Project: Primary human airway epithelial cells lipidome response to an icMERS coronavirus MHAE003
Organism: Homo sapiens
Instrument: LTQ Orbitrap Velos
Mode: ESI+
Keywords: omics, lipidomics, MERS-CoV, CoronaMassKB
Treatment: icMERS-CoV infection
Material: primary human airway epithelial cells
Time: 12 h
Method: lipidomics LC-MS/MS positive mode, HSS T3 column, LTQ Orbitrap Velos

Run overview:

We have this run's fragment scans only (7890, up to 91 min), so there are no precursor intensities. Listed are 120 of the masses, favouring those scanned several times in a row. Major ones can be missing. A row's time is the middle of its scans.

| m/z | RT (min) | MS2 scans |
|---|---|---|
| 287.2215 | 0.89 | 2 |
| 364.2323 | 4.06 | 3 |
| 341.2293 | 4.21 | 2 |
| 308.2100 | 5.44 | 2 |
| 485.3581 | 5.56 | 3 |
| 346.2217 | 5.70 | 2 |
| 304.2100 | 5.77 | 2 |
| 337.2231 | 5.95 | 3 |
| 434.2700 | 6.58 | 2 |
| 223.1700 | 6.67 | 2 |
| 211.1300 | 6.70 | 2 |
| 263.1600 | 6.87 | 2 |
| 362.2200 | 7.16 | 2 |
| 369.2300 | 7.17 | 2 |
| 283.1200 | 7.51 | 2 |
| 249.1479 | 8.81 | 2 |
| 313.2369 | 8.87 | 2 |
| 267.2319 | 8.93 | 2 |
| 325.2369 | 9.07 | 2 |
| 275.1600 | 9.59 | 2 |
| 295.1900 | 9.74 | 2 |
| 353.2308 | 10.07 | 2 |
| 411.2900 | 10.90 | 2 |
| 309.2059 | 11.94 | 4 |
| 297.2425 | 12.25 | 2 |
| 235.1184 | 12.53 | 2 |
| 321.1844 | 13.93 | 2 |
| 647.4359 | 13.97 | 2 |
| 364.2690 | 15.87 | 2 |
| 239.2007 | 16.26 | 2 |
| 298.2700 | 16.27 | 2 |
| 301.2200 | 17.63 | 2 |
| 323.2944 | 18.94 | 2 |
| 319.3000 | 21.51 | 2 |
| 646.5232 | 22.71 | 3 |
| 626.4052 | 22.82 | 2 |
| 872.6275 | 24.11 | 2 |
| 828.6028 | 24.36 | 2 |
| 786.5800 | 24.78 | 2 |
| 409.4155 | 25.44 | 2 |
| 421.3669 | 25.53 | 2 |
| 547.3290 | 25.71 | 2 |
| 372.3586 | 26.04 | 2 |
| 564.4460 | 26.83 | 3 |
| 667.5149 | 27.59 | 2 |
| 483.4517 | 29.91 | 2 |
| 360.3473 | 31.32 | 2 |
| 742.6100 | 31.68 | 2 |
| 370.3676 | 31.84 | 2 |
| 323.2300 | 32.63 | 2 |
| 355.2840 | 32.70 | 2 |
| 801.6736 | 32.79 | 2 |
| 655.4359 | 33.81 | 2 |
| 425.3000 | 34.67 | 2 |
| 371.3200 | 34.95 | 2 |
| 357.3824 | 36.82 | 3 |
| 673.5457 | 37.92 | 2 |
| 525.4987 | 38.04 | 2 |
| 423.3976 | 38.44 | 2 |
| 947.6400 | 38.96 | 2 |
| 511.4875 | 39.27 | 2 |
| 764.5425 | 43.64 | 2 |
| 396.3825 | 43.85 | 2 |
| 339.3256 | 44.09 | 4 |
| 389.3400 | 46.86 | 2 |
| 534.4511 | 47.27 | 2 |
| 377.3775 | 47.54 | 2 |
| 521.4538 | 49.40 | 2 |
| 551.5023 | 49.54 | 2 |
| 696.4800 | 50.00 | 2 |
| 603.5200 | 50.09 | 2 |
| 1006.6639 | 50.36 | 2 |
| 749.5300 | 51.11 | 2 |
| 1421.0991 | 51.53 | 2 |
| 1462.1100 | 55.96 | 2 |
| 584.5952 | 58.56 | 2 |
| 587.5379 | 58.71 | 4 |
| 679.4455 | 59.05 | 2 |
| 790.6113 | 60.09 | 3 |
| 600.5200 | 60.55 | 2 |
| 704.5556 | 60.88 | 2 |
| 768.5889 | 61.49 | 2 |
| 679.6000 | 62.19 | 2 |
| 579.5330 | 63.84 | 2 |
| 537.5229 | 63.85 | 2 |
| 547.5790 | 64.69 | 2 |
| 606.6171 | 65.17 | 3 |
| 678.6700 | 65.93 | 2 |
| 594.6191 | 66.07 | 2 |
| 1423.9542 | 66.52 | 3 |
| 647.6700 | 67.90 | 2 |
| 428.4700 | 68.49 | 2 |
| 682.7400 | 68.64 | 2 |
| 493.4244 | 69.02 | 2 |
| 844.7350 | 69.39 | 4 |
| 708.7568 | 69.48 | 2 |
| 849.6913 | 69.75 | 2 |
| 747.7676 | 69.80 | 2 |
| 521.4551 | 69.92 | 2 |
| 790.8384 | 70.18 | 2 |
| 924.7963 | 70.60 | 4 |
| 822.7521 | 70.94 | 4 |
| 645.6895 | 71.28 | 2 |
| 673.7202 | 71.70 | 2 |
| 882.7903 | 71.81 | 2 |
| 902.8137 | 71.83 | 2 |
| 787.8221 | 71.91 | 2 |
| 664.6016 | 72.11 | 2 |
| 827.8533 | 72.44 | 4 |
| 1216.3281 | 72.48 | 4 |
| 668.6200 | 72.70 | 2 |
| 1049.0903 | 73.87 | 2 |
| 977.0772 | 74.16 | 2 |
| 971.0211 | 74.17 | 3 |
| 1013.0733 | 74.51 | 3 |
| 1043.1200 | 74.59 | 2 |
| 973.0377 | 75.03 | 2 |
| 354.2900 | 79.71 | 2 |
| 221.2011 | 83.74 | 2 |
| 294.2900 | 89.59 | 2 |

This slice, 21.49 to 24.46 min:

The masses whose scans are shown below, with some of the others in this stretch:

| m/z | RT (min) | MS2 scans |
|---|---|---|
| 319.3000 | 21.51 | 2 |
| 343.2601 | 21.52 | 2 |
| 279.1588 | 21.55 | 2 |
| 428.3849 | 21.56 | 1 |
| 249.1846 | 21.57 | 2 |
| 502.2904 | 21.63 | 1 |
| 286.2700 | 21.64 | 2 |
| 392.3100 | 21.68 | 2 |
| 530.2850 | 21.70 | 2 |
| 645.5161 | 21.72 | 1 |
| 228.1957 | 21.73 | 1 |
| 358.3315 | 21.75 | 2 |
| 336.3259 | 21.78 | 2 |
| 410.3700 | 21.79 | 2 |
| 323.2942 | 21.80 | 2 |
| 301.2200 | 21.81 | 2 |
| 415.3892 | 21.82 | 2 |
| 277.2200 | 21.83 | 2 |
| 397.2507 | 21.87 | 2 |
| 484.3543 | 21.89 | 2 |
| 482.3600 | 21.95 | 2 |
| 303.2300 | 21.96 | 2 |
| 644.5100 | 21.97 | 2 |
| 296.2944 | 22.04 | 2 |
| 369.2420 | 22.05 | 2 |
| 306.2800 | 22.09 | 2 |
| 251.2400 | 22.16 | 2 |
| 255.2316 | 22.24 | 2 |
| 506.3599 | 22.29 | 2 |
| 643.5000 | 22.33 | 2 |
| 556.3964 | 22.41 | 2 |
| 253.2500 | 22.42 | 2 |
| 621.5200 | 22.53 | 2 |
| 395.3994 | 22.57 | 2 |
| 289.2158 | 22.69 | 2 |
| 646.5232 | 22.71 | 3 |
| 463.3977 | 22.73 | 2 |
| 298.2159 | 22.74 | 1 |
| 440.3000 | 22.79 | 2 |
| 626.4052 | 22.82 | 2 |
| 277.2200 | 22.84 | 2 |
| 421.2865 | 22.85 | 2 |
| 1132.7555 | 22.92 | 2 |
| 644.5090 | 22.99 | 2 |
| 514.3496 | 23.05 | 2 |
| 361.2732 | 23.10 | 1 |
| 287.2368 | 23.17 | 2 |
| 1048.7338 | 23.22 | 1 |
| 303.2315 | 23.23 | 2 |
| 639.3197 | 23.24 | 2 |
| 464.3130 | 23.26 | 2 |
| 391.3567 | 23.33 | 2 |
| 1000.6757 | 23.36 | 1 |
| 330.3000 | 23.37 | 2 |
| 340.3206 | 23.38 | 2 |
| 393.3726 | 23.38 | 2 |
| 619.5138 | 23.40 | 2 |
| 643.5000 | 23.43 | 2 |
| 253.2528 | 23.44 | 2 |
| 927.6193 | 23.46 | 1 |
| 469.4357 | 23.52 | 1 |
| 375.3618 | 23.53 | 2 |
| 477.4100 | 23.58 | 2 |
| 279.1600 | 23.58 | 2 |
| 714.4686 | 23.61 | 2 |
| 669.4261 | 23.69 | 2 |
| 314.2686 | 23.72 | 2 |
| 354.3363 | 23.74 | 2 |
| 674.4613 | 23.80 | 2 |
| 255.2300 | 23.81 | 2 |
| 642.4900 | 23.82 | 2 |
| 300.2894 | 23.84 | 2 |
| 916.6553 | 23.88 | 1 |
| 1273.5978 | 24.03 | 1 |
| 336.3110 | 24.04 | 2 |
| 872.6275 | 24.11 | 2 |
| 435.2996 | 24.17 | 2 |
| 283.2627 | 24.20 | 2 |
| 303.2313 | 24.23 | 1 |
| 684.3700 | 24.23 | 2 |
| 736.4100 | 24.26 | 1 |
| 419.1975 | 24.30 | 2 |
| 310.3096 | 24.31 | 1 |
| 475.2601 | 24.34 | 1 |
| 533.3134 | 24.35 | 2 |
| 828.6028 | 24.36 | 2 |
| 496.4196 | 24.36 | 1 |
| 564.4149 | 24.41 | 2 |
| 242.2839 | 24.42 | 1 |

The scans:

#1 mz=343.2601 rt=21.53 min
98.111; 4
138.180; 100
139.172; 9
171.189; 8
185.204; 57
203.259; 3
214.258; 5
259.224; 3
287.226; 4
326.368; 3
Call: Best ion formula, uncertain: C21H36NaO2+. This ion alone may not settle the call. Much of the strong signal is not assigned to this ion.

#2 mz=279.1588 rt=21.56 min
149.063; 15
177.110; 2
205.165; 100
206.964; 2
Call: Best ion formula, uncertain: C16H23O4+. Much of the strong signal is not assigned to this ion.

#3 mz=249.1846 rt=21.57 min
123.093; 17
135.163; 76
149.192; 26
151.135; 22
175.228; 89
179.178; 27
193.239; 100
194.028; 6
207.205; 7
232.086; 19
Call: Best ion formula, uncertain: C16H25O2+. This scan alone may not settle the call. Much of the strong signal is not assigned to this ion.

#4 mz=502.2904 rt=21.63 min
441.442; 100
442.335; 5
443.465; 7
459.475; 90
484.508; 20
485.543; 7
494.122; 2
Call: Best ion formula, uncertain: C23H46NNaO7P+. This scan alone may not settle the call. Much of the strong signal is not assigned to this ion.

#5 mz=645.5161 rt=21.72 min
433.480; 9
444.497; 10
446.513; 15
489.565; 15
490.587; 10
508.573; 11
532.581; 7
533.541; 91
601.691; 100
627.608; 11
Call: Reads as inorganic or metal-containing ion.

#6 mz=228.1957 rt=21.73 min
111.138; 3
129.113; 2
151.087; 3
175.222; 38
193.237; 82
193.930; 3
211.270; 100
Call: Best ion formula, uncertain: C13H26NO2+. Much of the strong signal is not assigned to this ion.

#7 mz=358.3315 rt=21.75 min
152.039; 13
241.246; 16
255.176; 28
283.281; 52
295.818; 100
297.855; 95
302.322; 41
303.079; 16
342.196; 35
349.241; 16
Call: Best ion formula, uncertain: C21H44NO3+. This scan alone may not settle the call. Much of the strong signal is not assigned to this ion.

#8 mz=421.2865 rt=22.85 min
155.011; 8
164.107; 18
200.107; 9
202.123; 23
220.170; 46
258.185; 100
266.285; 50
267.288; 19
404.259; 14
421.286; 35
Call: Small ions: 164.107 C10H14NO+. Formula candidates: C24H41N2O2S+, score 0.26. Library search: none.

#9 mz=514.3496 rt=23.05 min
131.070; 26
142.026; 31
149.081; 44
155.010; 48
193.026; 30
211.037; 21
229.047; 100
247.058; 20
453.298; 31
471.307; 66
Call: Best ion formula, uncertain: C24H53NO8P+.
Assigned peaks: 131.070 C6H11O3+; 149.081 C6H13O4+; 155.010 C3H8O5P+; 193.026 C6H10O5P+; 211.037 C6H12O6P+; 229.047 C6H14O7P+; 247.058 C6H16O8P+; 453.298 C22H46O7P+; 471.307 C22H48O8P+

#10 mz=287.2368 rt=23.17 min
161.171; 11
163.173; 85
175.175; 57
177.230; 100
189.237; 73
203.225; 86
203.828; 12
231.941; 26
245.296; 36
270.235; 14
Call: Composition C20H31O+; not identified further. This scan alone may not settle the call. Much of the strong signal is not assigned to this ion.

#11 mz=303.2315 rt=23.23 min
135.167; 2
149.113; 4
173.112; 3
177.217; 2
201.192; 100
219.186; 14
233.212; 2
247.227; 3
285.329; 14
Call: Composition C20H31O2+; not identified further. This scan alone may not settle the call. Much of the strong signal is not assigned to this ion.

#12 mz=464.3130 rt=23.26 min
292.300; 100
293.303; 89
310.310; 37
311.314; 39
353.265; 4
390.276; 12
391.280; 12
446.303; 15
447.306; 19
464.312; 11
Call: Probably LPE O-18:2, C23H46NO6P, as [M+H]+. This scan alone may not settle the call.
Assigned peaks: 292.300 C20H38N+; 310.310 C20H40NO+; 390.276 C20H41NO4P+; 446.303 C23H45NO5P+; 464.312 C23H47NO6P+ (precursor)

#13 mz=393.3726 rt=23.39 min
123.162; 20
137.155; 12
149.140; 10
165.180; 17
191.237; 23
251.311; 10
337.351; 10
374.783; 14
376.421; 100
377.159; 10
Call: Best ion formula, uncertain: C26H49O2+. This scan alone may not settle the call. Much of the strong signal is not assigned to this ion.

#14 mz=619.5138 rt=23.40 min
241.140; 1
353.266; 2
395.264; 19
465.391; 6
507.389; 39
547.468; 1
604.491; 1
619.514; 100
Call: Reads as inorganic or metal-containing ion. This scan alone may not settle the call.

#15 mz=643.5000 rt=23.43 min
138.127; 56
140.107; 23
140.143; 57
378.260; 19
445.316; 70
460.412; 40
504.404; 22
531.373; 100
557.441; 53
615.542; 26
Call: Reads as inorganic or metal-containing ion. This scan alone may not settle the call.

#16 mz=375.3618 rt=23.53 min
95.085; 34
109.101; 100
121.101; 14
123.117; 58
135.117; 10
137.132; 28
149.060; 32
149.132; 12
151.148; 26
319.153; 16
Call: Best ion formula, uncertain: C26H47O+.
Assigned peaks: 95.085 C7H11+; 109.101 C8H13+; 121.101 C9H13+; 123.117 C9H15+; 135.117 C10H15+; 137.132 C10H17+; 149.132 C11H17+; 151.148 C11H19+

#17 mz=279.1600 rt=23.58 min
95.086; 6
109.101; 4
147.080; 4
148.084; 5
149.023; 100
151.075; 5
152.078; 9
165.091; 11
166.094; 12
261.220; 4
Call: C16H23O4+; most likely C16H22O4 as [M+H]+. No structure assigned. This scan alone may not settle the call.
Structure candidates for C16H22O4 [M+H]+, most likely first: Octyl hydrogen phthalate, CCCCCCCCOC(=O)c1ccccc1C(=O)O: 11%; MEHP, CCCCC(CC)COC(=O)c1ccccc1C(=O)O: 7%; Dibutyl phthalate, CCCCOC(=O)c1ccccc1C(=O)OCCCC: 7%; Diisobutyl phthalate, CC(C)COC(=O)c1ccccc1C(=O)OCC(C)C: 4%; something else: 71%
Assigned peaks: 95.086 C7H11+; 109.101 C8H13+; 149.023 C8H5O3+; 151.075 C9H11O2+; 165.091 C10H13O2+

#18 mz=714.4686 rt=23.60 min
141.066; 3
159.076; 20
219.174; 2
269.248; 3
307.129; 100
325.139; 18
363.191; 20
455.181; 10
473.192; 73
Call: [M+NH4]+ of C40H60N2O8, probably Antioxidant 697, CC(C)(C)c1cc(CCC(=O)OCCNC(=O)C(=O)NCCOC(=O)CCc2cc(C(C)(C)C)c(O)c(C(C)(C)C)c2)cc(C(C)(C)C)c1O. Class: Carboxylic acids and derivatives.
Structure candidates for C40H60N2O8 [M+NH4]+, most likely first: Antioxidant 697, CC(C)(C)c1cc(CCC(=O)OCCNC(=O)C(=O)NCCOC(=O)CCc2cc(C(C)(C)C)c(O)c(C(C)(C)C)c2)cc(C(C)(C)C)c1O: 83%; something else: 17%
Assigned peaks: 159.076 C6H11N2O3+; 307.129 C15H19N2O5+; 325.139 C15H21N2O6+; 363.191 C19H27N2O5+; 473.192 C24H29N2O8+

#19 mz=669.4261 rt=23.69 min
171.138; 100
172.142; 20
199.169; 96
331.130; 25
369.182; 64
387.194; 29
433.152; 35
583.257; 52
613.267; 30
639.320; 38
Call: No formula scored well. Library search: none.

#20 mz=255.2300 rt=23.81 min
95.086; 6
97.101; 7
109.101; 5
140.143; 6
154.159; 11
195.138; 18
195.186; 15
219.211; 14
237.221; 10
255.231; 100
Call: C16H31O2+; most likely C16H30O2 as [M+H]+. No structure assigned.
Assigned peaks: 95.086 C7H11+; 97.101 C7H13+; 109.101 C8H13+; 219.211 C16H27+; 237.221 C16H29O+; 255.231 C16H31O2+ (precursor)

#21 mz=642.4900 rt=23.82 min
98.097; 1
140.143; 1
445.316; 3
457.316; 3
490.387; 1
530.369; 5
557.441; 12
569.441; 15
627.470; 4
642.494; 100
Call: Small ions: 140.143 C9H18N+, 98.097 C6H12N+. Formula candidates: C36H68NO8+, score 0.22. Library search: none.

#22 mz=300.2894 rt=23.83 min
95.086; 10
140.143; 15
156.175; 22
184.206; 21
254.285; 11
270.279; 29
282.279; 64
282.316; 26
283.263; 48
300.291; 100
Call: [M+H]+ of C18H37NO2; a weak lead is Palmitoylethanolamide, CCCCCCCCCCCCCCCC(=O)NCCO or something close to it.
Assigned peaks: 95.086 C7H11+; 140.143 C9H18N+; 156.175 C10H22N+; 184.206 C12H26N+; 254.285 C17H36N+; 270.279 C17H36NO+; 282.279 C18H36NO+; 283.263 C18H35O2+; 300.291 C18H38NO2+ (precursor)

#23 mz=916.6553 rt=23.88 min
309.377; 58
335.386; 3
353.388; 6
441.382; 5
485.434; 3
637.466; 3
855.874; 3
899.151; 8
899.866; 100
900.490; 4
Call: Best ion formula, uncertain: C46H94NO16+. This scan alone may not settle the call. Much of the strong signal is not assigned to this ion.

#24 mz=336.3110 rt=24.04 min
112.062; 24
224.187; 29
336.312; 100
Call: [M+H]+ of C19H37N5; best candidate, uncertain: CC(C)(C)CC(C)(C)Nc1ncnc(NC(C)(C)CC(C)(C)C)n1.
Structure candidates for C19H37N5 [M+H]+, most likely first: CC(C)(C)CC(C)(C)Nc1ncnc(NC(C)(C)CC(C)(C)C)n1: 51%; 2-N,4-N-bis(2-ethylhexyl)-1,3,5-triazine-2,4-diamine, CCCCC(CC)CNc1ncnc(NCC(CC)CCCC)n1: 6%; CCC(C)(C)C(C)(C)Nc1ncnc(NC(C)(C)C(C)(C)CC)n1: 3%; something else: 40%
Assigned peaks: 224.187 C11H22N5+; 336.312 C19H38N5+ (precursor)

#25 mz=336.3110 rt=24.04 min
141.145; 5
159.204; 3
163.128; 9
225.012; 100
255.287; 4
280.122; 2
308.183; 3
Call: Composition C19H38N5+; not identified further. This scan alone may not settle the call. Much of the strong signal is not assigned to this ion.

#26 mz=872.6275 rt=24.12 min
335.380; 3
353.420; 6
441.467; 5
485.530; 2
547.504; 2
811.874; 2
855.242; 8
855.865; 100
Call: Composition C44H90NO15+; not identified further. This scan alone may not settle the call. Much of the strong signal is not assigned to this ion.

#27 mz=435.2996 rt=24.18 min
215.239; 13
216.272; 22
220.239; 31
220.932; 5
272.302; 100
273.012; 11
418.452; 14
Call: Composition C28H39N2O2+; not identified further. This scan alone may not settle the call. Much of the strong signal is not assigned to this ion.

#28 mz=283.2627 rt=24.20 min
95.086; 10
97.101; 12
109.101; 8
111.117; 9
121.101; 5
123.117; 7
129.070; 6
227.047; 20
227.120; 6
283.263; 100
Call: C18H35O2+; most likely C18H34O2 as [M+H]+. No structure assigned.
Assigned peaks: 95.086 C7H11+; 97.101 C7H13+; 109.101 C8H13+; 111.117 C8H15+; 121.101 C9H13+; 123.117 C9H15+; 283.263 C18H35O2+ (precursor)

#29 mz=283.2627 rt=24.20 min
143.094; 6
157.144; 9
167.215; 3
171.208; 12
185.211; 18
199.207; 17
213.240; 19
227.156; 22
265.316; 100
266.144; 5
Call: Best ion formula, uncertain: C18H35O2+. Much of the strong signal is not assigned to this ion.

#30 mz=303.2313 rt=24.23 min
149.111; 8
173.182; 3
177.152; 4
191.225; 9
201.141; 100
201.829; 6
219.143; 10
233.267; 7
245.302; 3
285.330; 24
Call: Best ion formula, uncertain: C20H31O2+. This scan alone may not settle the call. Much of the strong signal is not assigned to this ion.

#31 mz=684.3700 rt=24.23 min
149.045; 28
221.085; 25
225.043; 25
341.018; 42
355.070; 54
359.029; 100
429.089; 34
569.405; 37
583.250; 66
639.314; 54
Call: Reads as siloxane background ion.

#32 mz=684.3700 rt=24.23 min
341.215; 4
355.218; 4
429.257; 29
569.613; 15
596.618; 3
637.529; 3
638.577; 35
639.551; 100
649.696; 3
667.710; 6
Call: Reads as siloxane background ion. This scan alone may not settle the call.

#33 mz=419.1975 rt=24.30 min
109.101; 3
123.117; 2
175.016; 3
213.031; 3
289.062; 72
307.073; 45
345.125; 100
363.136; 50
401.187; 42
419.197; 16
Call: Best ion formula, uncertain: C23H32O5P+.
Assigned peaks: 289.062 C15H14O4P+; 307.073 C15H16O5P+; 345.125 C19H22O4P+; 363.136 C19H24O5P+; 401.187 C23H30O4P+; 419.197 C23H32O5P+ (precursor)

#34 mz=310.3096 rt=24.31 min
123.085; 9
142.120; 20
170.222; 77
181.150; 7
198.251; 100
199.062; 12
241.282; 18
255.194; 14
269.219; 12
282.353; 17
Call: Best ion formula, uncertain: C20H40NO+. This scan alone may not settle the call. Much of the strong signal is not assigned to this ion.

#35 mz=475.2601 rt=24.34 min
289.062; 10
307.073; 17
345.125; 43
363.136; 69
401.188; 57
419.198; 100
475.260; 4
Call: Precursor loses C4H8 to 419.198. Formula candidates: C27H40O5P+, score 0.55. The first would be C27H39O5P as [M+H]+. If C27H40O5P+: assigned product ions: 419.198 C23H32O5P+, 401.188 C23H30O4P+, 363.136 C19H24O5P+, 345.125 C19H22O4P+, 307.073 C15H16O5P+, 289.062 C15H14O4P+. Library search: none.

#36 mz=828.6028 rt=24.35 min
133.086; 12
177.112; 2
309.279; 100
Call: [M+NH4]+ of C42H82O14; a weak lead is CCCCCCCCC=CCCCCCCCC(=O)OCCOCCOCCOCCOCCOCCOCCOCCOCCOCCOCCOCCO or something close to it.
Assigned peaks: 133.086 C6H13O3+; 309.279 C20H37O2+

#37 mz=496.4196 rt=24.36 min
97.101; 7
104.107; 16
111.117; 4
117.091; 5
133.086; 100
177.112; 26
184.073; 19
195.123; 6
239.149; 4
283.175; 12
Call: [M+NH4]+ of C26H54O7; a weak lead is 3,6,9,12,15,18-Hexaoxadotriacontan-1-ol, CCCCCCCCCCCCCCOCCOCCOCCOCCOCCOCCO or something close to it.
Structure candidates for C26H54O7 [M+NH4]+, most likely first: 3,6,9,12,15,18-Hexaoxadotriacontan-1-ol, CCCCCCCCCCCCCCOCCOCCOCCOCCOCCOCCO: 41%; CCCCCCCCCCCCC(C)OCCOCCOCCOCCOCCOCCO (in silico): 7%; something else: 52%
Assigned peaks: 97.101 C7H13+; 111.117 C8H15+; 117.091 C6H13O2+; 195.123 C8H19O5+; 239.149 C10H23O6+; 283.175 C12H27O7+

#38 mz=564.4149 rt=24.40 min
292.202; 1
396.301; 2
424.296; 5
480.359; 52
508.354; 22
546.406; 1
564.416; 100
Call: Best ion formula, uncertain: C35H54N3O3+.
Assigned peaks: 424.296 C26H38N3O2+; 480.359 C30H46N3O2+; 508.354 C31H46N3O3+; 564.416 C35H54N3O3+ (precursor)

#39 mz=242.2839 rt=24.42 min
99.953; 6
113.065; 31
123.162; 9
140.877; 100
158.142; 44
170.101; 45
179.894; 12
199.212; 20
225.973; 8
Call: Composition C16H36N+; not identified further. Much of the strong signal is not assigned to this ion.

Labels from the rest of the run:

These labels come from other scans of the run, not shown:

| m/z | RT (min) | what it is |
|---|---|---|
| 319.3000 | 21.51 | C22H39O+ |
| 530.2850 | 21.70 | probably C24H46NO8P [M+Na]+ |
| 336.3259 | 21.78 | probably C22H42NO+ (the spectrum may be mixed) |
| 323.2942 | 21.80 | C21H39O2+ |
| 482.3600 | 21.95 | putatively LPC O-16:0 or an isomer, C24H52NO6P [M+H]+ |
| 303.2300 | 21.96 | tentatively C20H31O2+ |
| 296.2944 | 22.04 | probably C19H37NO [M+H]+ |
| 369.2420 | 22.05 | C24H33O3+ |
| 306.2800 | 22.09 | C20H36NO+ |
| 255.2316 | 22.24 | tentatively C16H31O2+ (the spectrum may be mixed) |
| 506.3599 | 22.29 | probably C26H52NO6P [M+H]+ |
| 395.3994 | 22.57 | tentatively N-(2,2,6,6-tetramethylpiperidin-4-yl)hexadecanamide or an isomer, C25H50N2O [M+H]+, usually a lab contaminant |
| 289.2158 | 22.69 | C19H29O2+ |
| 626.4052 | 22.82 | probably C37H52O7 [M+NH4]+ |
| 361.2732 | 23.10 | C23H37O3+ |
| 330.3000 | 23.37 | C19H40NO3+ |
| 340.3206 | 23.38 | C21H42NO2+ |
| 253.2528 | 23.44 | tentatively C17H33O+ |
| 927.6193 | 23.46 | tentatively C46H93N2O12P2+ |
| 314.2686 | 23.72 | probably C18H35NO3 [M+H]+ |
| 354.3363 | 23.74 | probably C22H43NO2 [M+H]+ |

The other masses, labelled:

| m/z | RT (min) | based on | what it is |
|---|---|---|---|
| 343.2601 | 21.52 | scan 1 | tentatively C21H36NaO2+ (the spectrum may be mixed) |
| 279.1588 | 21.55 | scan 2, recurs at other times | tentatively C16H23O4+ (the spectrum may be mixed) (perhaps background, or a peak's tail) |
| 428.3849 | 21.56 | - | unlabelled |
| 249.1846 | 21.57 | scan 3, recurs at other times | tentatively C16H25O2+ (the spectrum may be mixed) (perhaps background, or a peak's tail) |
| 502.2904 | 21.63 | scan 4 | tentatively C23H46NNaO7P+ (the spectrum may be mixed) |
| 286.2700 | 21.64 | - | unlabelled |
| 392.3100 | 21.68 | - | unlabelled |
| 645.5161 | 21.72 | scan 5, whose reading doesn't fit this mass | unlabelled |
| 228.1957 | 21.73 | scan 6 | tentatively C13H26NO2+ (the spectrum may be mixed) |
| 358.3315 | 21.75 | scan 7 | tentatively C21H44NO3+ (the spectrum may be mixed) |
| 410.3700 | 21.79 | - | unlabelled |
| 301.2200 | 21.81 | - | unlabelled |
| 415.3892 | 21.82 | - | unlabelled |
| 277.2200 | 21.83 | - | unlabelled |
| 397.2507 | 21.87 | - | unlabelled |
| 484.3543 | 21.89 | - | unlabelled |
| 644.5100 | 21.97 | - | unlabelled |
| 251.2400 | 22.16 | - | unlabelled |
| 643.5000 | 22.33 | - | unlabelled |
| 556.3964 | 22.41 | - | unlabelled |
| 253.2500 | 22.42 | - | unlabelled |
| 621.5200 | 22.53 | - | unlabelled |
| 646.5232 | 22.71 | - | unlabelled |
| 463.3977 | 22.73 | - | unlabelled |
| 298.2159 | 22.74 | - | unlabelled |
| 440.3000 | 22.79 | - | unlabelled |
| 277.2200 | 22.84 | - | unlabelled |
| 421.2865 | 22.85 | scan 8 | unlabelled |
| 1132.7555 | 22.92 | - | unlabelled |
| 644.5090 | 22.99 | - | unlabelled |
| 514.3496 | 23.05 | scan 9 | tentatively C24H53NO8P+ |
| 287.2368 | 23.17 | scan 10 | probably C20H31O+ (the spectrum may be mixed) |
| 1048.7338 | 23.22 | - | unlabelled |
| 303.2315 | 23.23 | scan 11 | probably C20H31O2+ (the spectrum may be mixed) |
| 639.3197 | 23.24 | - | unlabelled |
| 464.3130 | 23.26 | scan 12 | likely LPE O-18:2, C23H46NO6P [M+H]+ |
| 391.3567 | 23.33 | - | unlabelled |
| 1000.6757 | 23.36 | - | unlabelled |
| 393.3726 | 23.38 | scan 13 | tentatively C26H49O2+ (the spectrum may be mixed) |
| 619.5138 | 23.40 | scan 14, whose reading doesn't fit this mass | unlabelled |
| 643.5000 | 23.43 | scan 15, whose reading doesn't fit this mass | unlabelled |
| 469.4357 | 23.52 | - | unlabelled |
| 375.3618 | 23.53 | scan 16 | tentatively C26H47O+ |
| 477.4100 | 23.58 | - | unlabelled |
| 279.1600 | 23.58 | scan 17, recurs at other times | probably C16H22O4 [M+H]+ (perhaps background, or a peak's tail) |
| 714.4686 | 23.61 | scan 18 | likely Antioxidant 697, C40H60N2O8 [M+NH4]+, usually a lab contaminant |
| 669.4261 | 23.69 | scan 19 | unlabelled |
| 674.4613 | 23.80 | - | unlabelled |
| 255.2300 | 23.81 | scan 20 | probably C16H30O2 [M+H]+ |
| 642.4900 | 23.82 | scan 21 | unlabelled |
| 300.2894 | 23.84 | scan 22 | tentatively Palmitoylethanolamide or an isomer, C18H37NO2 [M+H]+ |
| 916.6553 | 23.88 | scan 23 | tentatively C46H94NO16+ (the spectrum may be mixed) |
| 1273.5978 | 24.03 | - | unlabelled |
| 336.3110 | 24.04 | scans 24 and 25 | tentatively CC(C)(C)CC(C)(C)Nc1ncnc(NC(C)(C)CC(C)(C)C)n1, C19H37N5 [M+H]+, usually a lab contaminant |
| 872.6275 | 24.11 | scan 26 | probably C44H90NO15+ (the spectrum may be mixed) |
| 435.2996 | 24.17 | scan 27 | probably C28H39N2O2+ (the spectrum may be mixed) |
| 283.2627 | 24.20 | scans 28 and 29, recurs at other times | probably C18H34O2 [M+H]+ (perhaps background, or a peak's tail) |
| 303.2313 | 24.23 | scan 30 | tentatively C20H31O2+ (the spectrum may be mixed) |
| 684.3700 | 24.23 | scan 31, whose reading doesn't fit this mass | unlabelled |
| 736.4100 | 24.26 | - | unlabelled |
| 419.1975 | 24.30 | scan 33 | tentatively C23H32O5P+ |
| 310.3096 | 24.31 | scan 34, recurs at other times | tentatively C20H40NO+ (the spectrum may be mixed) (perhaps background, or a peak's tail) |
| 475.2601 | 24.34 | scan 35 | unlabelled |
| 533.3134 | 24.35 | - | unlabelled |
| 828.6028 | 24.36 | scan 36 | tentatively CCCCCCCCC=CCCCCCCCC(=O)OCCOCCOCCOCCOCCOCCOCCOCCOCCOCCOCCOCCO or an isomer, C42H82O14 [M+NH4]+, usually a lab contaminant |
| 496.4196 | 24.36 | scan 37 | tentatively 3,6,9,12,15,18-Hexaoxadotriacontan-1-ol or an isomer, C26H54O7 [M+NH4]+, usually a lab contaminant |
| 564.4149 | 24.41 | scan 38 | tentatively C35H54N3O3+ |
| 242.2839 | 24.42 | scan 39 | probably C16H36N+ (the spectrum may be mixed) |